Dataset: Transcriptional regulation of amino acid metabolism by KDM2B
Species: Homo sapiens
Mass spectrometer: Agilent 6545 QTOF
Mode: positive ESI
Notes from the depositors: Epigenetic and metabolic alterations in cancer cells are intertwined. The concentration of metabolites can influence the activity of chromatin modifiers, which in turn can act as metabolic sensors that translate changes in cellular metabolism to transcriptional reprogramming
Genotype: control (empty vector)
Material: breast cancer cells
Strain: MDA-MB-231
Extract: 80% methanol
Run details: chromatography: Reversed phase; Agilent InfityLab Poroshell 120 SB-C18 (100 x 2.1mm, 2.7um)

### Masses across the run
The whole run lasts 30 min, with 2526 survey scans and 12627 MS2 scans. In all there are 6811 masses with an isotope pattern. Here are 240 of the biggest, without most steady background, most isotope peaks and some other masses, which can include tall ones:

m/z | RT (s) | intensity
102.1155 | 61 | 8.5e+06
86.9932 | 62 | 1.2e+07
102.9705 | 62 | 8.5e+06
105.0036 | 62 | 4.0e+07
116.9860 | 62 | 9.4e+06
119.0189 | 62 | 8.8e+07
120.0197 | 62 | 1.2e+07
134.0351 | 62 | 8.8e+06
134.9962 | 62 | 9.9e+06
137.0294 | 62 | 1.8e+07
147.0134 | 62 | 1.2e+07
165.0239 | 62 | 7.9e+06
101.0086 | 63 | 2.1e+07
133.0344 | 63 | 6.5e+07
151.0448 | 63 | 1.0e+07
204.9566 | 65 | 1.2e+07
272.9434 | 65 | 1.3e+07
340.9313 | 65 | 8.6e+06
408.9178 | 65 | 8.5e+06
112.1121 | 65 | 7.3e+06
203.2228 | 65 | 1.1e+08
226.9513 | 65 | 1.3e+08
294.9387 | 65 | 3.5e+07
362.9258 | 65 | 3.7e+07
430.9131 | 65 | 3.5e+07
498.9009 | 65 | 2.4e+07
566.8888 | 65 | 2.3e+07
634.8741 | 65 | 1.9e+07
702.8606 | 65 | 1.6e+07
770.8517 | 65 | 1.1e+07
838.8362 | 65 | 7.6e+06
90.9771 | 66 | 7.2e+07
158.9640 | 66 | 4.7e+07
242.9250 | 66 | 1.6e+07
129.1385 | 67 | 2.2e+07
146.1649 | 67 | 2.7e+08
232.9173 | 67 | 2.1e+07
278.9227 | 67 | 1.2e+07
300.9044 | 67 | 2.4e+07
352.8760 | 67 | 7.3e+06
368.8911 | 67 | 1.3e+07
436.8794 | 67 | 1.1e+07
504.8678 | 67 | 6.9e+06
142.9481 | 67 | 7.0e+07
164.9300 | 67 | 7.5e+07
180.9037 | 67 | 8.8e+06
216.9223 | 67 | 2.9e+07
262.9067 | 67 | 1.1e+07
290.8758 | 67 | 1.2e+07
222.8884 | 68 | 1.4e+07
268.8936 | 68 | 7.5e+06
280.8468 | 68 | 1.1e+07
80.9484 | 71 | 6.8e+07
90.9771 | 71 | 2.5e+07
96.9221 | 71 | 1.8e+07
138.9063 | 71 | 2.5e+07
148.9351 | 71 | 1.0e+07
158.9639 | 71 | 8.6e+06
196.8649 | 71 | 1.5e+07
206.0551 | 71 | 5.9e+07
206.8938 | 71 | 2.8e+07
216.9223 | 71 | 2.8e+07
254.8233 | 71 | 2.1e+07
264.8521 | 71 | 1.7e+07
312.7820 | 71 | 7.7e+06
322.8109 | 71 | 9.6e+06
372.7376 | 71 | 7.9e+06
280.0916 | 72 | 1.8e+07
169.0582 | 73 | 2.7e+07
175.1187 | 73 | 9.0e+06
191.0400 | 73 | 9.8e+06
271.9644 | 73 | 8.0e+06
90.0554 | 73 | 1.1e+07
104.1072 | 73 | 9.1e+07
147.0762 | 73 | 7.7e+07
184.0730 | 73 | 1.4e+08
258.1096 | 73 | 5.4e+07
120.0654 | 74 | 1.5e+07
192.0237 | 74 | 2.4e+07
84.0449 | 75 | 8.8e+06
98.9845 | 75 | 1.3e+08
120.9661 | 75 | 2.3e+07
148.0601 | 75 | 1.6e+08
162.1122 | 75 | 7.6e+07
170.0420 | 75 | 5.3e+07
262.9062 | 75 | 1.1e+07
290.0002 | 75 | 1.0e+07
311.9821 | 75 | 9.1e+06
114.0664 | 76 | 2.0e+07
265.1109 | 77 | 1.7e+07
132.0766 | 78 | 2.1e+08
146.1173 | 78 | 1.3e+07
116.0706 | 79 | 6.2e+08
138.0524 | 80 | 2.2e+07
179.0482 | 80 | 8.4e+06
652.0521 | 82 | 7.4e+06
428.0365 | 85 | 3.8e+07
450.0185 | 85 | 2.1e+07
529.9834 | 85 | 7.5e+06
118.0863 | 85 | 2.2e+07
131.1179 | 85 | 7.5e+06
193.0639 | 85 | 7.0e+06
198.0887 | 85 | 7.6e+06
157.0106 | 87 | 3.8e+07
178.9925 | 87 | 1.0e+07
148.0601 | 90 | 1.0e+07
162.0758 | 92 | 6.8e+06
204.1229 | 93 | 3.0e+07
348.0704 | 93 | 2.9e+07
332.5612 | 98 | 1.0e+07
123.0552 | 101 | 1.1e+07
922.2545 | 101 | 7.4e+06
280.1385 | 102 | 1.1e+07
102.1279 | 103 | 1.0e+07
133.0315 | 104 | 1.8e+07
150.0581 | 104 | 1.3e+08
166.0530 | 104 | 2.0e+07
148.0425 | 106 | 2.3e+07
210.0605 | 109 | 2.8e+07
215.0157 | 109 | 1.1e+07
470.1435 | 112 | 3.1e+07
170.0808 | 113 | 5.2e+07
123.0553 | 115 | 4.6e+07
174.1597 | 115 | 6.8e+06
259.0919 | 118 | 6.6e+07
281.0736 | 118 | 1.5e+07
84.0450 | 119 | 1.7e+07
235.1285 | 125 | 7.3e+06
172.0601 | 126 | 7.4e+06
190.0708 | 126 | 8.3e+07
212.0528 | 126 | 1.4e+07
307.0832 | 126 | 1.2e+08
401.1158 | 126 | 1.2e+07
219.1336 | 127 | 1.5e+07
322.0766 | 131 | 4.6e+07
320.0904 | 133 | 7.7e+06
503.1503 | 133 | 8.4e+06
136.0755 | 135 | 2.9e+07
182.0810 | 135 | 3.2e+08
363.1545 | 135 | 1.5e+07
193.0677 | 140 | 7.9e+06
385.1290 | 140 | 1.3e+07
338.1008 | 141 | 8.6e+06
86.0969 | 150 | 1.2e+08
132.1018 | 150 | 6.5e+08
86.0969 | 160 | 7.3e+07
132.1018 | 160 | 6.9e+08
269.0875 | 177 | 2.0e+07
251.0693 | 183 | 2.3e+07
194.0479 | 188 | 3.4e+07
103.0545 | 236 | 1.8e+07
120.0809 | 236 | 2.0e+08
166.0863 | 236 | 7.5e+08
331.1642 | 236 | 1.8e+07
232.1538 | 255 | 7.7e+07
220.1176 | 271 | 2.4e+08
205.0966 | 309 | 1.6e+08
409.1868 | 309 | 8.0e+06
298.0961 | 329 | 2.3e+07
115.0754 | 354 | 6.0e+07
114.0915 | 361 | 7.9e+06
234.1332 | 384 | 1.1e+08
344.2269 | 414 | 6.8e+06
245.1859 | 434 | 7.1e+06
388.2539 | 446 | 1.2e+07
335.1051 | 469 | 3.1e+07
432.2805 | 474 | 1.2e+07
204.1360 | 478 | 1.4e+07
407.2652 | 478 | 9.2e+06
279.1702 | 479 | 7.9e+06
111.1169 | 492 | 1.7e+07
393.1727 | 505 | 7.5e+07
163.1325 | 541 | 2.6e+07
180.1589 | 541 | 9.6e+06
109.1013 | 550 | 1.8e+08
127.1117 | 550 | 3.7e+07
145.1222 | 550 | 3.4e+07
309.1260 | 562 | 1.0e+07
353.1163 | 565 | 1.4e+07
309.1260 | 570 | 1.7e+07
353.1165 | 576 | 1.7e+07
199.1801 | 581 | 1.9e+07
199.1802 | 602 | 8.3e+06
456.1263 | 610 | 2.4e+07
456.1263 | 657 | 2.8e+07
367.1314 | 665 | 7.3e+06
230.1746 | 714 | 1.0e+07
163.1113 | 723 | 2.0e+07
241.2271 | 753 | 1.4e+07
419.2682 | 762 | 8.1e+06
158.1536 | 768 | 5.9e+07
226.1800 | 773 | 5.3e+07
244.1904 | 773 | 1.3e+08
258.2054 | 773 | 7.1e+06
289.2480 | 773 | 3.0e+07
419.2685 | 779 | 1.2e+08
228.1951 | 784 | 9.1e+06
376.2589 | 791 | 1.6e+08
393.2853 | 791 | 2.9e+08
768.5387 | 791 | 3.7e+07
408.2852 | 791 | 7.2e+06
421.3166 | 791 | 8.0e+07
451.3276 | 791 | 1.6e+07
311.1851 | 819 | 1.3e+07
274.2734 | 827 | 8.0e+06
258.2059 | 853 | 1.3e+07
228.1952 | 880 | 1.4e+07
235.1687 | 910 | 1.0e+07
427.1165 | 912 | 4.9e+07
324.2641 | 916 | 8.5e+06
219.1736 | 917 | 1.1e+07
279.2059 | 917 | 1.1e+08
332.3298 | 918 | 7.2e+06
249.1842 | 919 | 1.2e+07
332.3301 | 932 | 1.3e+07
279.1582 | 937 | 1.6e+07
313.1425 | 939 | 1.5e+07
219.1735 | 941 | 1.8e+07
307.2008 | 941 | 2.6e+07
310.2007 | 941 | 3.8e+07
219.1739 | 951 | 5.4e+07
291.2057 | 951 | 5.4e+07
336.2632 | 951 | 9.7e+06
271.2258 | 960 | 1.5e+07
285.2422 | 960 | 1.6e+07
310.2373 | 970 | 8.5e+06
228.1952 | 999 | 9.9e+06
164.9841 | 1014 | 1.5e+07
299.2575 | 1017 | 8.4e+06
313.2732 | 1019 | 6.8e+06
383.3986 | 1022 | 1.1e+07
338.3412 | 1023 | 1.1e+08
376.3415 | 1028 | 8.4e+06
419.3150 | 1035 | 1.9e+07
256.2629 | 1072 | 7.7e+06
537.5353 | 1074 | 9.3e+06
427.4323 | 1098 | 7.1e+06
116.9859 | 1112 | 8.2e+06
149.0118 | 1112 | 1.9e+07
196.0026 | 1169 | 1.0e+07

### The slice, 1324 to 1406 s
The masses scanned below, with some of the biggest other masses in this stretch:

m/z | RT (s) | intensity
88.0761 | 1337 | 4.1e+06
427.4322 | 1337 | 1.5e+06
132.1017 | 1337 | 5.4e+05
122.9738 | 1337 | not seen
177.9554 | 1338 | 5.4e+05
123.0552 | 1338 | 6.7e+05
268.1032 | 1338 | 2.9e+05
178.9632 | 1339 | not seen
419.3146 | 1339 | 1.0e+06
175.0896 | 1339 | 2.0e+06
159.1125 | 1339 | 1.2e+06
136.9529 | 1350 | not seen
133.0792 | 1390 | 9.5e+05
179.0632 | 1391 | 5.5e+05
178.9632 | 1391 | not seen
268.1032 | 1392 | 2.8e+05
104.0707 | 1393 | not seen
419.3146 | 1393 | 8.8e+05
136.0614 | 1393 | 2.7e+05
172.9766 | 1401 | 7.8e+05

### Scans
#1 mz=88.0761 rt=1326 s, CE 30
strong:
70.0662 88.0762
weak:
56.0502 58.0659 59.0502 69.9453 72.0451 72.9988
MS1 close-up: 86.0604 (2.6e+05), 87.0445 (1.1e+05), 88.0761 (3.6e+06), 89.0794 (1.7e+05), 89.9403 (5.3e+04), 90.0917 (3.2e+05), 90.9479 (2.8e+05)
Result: Composition C4H10NO+; not identified further.
Assigned peaks: 58.0659 C3H8N+; 70.0662 C4H8N+; 88.0762 C4H10NO+ precursor
Candidates, with the chance of each: Diethanolamine, OCCNCCO as [M+H-H2O]+: 0.28; 1,2-dimethylaziridin-2-ol, CN1CC1(C)O as [M+H]+: 0.05; 2-(1-Aziridinyl)ethanol, OCCN1CC1 as [M+H]+: 0.04; not listed: 0.63

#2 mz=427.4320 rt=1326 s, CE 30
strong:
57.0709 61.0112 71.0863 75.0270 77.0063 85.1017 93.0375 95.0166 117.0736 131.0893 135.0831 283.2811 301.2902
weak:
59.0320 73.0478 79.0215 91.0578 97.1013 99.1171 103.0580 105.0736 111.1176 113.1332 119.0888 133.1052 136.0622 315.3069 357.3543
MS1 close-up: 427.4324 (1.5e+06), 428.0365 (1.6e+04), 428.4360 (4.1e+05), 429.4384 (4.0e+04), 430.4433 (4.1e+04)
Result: Fragments with one fitting formula: 136.0622 C5H6N5+, 113.1332 C8H17+, 111.1176 C8H15+, 99.1171 C7H15+, 97.1013 C7H13+, 85.1017 C6H13+, 71.0863 C5H11+.

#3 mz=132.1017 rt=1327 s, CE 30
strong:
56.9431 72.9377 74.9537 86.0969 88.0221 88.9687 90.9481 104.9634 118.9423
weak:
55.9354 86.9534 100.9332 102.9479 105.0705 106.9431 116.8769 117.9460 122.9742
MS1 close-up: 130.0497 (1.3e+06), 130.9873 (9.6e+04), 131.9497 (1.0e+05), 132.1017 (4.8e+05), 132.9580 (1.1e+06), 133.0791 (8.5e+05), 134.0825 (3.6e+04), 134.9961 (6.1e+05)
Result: Composition C6H14NO2+; not identified further. Some main peaks are unassigned, so the spectrum may be mixed.

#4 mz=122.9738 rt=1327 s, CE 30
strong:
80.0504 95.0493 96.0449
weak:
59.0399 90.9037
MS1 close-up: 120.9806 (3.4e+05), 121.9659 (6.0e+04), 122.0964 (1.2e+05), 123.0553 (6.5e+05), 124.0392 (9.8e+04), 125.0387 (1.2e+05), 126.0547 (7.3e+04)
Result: Unassigned.

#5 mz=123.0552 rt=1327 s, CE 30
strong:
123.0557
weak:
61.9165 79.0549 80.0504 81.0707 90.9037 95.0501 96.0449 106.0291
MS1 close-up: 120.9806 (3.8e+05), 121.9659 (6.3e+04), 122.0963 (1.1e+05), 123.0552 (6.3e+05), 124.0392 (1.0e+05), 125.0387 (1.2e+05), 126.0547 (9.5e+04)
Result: Tentatively Nicotinamide, NC(=O)c1cccnc1 (C6H6N2O, [M+H]+). Class: Pyridines and derivatives.
Assigned peaks: 80.0504 C5H6N+; 96.0449 C5H6NO+; 106.0291 C6H4NO+; 123.0557 C6H7N2O+ precursor
Candidates for C6H6N2O [M+H]+, with the chance of each: Nicotinamide, NC(=O)c1cccnc1: 0.56; Isonicotinamide, NC(=O)c1ccncc1: 0.05; not listed: 0.39

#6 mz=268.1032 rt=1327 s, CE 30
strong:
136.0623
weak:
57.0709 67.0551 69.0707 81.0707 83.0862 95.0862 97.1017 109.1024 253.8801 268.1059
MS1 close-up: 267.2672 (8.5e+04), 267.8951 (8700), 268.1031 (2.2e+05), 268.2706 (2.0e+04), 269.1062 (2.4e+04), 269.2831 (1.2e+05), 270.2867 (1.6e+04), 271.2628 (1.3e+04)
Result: Tentatively Adenosine, Nc1ncnc2c1ncn2C1OC(CO)C(O)C1O (C10H13N5O4, [M+H]+). Class: Purine nucleosides.
Assigned peaks: 95.0862 C7H11+; 136.0623 C5H6N5+; 268.1059 C10H14N5O4+ precursor
Candidates for C10H13N5O4 [M+H]+, with the chance of each: Adenosine, Nc1ncnc2c1ncn2C1OC(CO)C(O)C1O: 0.54; not listed: 0.46

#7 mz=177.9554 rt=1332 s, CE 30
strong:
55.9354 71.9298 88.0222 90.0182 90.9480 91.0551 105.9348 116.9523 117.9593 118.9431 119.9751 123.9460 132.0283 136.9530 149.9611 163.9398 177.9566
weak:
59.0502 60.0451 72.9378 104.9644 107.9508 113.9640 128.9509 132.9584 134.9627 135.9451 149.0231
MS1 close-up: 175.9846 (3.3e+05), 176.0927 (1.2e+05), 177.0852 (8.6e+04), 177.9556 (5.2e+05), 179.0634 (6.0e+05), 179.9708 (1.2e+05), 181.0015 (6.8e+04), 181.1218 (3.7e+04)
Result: Likely inorganic or metal-containing ion.

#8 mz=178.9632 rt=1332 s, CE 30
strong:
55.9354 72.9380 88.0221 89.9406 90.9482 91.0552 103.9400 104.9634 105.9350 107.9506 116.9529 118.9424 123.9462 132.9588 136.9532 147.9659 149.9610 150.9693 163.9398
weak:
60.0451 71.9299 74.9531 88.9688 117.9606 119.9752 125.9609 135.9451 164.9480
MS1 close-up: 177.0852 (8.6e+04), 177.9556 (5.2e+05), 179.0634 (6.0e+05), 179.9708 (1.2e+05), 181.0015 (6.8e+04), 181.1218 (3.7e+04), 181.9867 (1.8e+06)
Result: Likely inorganic or metal-containing ion.

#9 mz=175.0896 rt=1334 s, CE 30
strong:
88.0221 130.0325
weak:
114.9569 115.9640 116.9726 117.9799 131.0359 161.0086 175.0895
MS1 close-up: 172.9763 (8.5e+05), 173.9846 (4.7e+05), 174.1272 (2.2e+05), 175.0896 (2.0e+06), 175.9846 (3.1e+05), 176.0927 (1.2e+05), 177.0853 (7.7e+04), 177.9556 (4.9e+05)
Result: Ion C7H15N2OS+, likely [M+H]+ of C7H14N2OS; structure open.
Assigned peaks: 88.0221 C3H6NS+; 130.0325 C5H8NOS+; 175.0895 C7H15N2OS+ precursor
Candidates for C7H14N2OS [M+H]+, with the chance of each: N,N-dimethylmorpholine-4-carbothioamide, CN(C)C(=S)N1CCOCC1: 0.36; not listed: 0.64

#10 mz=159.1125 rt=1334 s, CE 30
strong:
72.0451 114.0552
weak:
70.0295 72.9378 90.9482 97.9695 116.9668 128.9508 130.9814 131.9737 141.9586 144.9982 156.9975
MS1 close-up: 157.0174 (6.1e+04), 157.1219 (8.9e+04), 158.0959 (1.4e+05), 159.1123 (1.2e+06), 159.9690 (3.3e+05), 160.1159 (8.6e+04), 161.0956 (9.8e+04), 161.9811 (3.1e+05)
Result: Tentatively N,N-dimethylmorpholine-4-carboxamide, CN(C)C(=O)N1CCOCC1 or a related isomer (C7H14N2O2, [M+H]+).
Assigned peaks: 72.0451 C3H6NO+; 114.0552 C5H8NO2+
Candidates for C7H14N2O2 [M+H]+, with the chance of each: N,N-dimethylmorpholine-4-carboxamide, CN(C)C(=O)N1CCOCC1: 0.48; not listed: 0.52

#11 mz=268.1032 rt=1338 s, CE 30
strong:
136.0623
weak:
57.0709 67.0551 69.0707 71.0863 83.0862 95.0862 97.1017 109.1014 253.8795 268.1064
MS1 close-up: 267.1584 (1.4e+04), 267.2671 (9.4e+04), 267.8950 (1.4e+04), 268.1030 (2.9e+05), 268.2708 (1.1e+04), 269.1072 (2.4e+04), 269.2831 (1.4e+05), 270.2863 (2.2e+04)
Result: Tentatively Adenosine, Nc1ncnc2c1ncn2C1OC(CO)C(O)C1O (C10H13N5O4, [M+H]+). Class: Purine nucleosides.
Assigned peaks: 95.0862 C7H11+; 136.0623 C5H6N5+; 268.1064 C10H14N5O4+ precursor
Candidates for C10H13N5O4 [M+H]+, with the chance of each: Adenosine, Nc1ncnc2c1ncn2C1OC(CO)C(O)C1O: 0.54; not listed: 0.46

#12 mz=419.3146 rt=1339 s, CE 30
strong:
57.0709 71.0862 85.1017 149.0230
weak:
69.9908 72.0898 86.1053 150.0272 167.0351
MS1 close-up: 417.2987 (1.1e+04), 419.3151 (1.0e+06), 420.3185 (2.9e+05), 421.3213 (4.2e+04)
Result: Fragments with one fitting formula: 85.1017 C6H13+, 71.0862 C5H11+.

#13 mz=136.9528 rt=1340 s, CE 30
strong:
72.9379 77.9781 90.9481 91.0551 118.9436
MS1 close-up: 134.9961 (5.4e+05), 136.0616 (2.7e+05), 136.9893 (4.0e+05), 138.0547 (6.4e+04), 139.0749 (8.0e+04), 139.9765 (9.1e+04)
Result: Likely inorganic or metal-containing ion.

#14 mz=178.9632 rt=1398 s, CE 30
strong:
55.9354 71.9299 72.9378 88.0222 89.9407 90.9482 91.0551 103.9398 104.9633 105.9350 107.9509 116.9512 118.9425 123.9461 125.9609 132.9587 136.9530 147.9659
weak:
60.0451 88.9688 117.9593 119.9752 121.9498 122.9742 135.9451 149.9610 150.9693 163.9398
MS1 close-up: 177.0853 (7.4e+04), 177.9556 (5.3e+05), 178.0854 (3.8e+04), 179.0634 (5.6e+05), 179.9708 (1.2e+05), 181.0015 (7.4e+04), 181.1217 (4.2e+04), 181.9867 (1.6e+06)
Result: Likely inorganic or metal-containing ion.

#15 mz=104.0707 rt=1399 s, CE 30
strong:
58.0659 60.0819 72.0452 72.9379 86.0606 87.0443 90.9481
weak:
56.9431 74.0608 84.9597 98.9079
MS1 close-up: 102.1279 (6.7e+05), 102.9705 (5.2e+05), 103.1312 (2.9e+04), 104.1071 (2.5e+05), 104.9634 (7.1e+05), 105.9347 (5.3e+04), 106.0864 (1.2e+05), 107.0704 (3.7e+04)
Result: Ion C4H10NO2+, likely [M+H]+ of C4H9NO2; structure open.
Assigned peaks: 58.0659 C3H8N+; 60.0819 C3H10N+; 72.0452 C3H6NO+; 74.0608 C3H8NO+; 86.0606 C4H8NO+; 87.0443 C4H7O2+

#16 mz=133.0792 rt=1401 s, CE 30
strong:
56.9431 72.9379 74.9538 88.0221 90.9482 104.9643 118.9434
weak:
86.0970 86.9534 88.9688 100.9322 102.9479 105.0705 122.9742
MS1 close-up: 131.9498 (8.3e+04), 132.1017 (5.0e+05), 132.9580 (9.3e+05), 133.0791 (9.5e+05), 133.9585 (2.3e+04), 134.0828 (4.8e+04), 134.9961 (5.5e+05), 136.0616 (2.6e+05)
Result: Tentative composition C5H13N2S+. Some main peaks are unassigned, so the spectrum may be mixed.

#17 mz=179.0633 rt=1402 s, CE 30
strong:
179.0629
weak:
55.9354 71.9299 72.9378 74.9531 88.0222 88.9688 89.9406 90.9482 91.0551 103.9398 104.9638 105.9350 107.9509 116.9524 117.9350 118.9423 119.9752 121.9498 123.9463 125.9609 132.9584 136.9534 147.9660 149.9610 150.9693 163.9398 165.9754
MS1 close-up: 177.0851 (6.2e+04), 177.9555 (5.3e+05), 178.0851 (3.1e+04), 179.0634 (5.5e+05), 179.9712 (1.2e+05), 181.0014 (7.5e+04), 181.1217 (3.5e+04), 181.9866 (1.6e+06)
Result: Likely inorganic or metal-containing ion.

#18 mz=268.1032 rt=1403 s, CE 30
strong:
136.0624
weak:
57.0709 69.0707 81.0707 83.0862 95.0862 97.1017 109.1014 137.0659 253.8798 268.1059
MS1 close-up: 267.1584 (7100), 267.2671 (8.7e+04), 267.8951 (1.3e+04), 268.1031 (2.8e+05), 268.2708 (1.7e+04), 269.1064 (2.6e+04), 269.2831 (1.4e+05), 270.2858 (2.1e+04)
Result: Tentatively Adenosine, Nc1ncnc2c1ncn2C1OC(CO)C(O)C1O (C10H13N5O4, [M+H]+). Class: Purine nucleosides.
Assigned peaks: 95.0862 C7H11+; 136.0624 C5H6N5+; 268.1059 C10H14N5O4+ precursor
Candidates for C10H13N5O4 [M+H]+, with the chance of each: Adenosine, Nc1ncnc2c1ncn2C1OC(CO)C(O)C1O: 0.54; not listed: 0.46

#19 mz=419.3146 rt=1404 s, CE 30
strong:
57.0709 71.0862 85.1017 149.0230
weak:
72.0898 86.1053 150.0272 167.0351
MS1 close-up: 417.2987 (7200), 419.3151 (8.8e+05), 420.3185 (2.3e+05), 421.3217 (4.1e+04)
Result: Ion C26H43O4+, likely [M+H]+ of C26H42O4; structure open. The call may need more than this one scan.
Assigned peaks: 57.0709 C4H9+; 71.0862 C5H11+; 85.1017 C6H13+; 149.0230 C8H5O3+

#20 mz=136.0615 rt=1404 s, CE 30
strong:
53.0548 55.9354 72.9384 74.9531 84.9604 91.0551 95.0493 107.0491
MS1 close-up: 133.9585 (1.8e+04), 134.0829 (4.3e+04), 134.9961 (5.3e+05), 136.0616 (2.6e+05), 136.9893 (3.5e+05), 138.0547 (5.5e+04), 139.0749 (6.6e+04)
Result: Tentative composition C5H6N5+. May be an in-source fragment.

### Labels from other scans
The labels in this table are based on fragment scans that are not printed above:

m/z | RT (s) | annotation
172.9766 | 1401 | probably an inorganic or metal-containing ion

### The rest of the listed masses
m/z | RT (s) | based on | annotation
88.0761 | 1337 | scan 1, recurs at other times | C4H10NO+ (perhaps background, or a peak's tail)
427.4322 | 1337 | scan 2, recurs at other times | not assigned (perhaps background, or a peak's tail)
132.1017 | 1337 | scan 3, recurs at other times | probably C6H14NO2+ (the spectrum may be mixed) (perhaps background, or a peak's tail)
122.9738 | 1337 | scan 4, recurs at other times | not assigned (perhaps background, or a peak's tail)
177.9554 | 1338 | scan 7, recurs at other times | probably an inorganic or metal-containing ion (perhaps background, or a peak's tail)
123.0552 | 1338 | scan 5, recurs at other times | tentatively Nicotinamide, C6H6N2O [M+H]+ (perhaps background, or a peak's tail)
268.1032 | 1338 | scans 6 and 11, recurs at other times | tentatively Adenosine, C10H13N5O4 [M+H]+ (perhaps background, or a peak's tail)
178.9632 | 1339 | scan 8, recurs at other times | probably an inorganic or metal-containing ion (not in the survey scan, so doubtful) (perhaps background, or a peak's tail)
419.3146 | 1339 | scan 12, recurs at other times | not assigned (perhaps background, or a peak's tail)
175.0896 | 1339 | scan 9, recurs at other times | probably C7H14N2OS [M+H]+ (perhaps background, or a peak's tail)
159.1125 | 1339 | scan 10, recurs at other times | tentatively N,N-dimethylmorpholine-4-carboxamide or an isomer, C7H14N2O2 [M+H]+ (perhaps background, or a peak's tail)
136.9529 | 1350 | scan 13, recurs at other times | probably an inorganic or metal-containing ion (not in the survey scan, so doubtful) (perhaps background, or a peak's tail)
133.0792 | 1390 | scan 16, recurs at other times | tentatively C5H13N2S+ (the spectrum may be mixed) (perhaps background, or a peak's tail)
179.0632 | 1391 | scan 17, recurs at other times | probably an inorganic or metal-containing ion (perhaps background, or a peak's tail)
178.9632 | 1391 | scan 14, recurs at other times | probably an inorganic or metal-containing ion (not in the survey scan, so doubtful) (perhaps background, or a peak's tail)
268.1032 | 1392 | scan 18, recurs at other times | tentatively Adenosine, C10H13N5O4 [M+H]+ (perhaps background, or a peak's tail)
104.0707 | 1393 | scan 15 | probably C4H9NO2 [M+H]+ (not in the survey scan, so doubtful)
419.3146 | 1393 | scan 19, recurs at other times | probably C26H42O4 [M+H]+ (perhaps background, or a peak's tail)
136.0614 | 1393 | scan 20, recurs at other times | tentatively C5H6N5+ (perhaps background, or a peak's tail)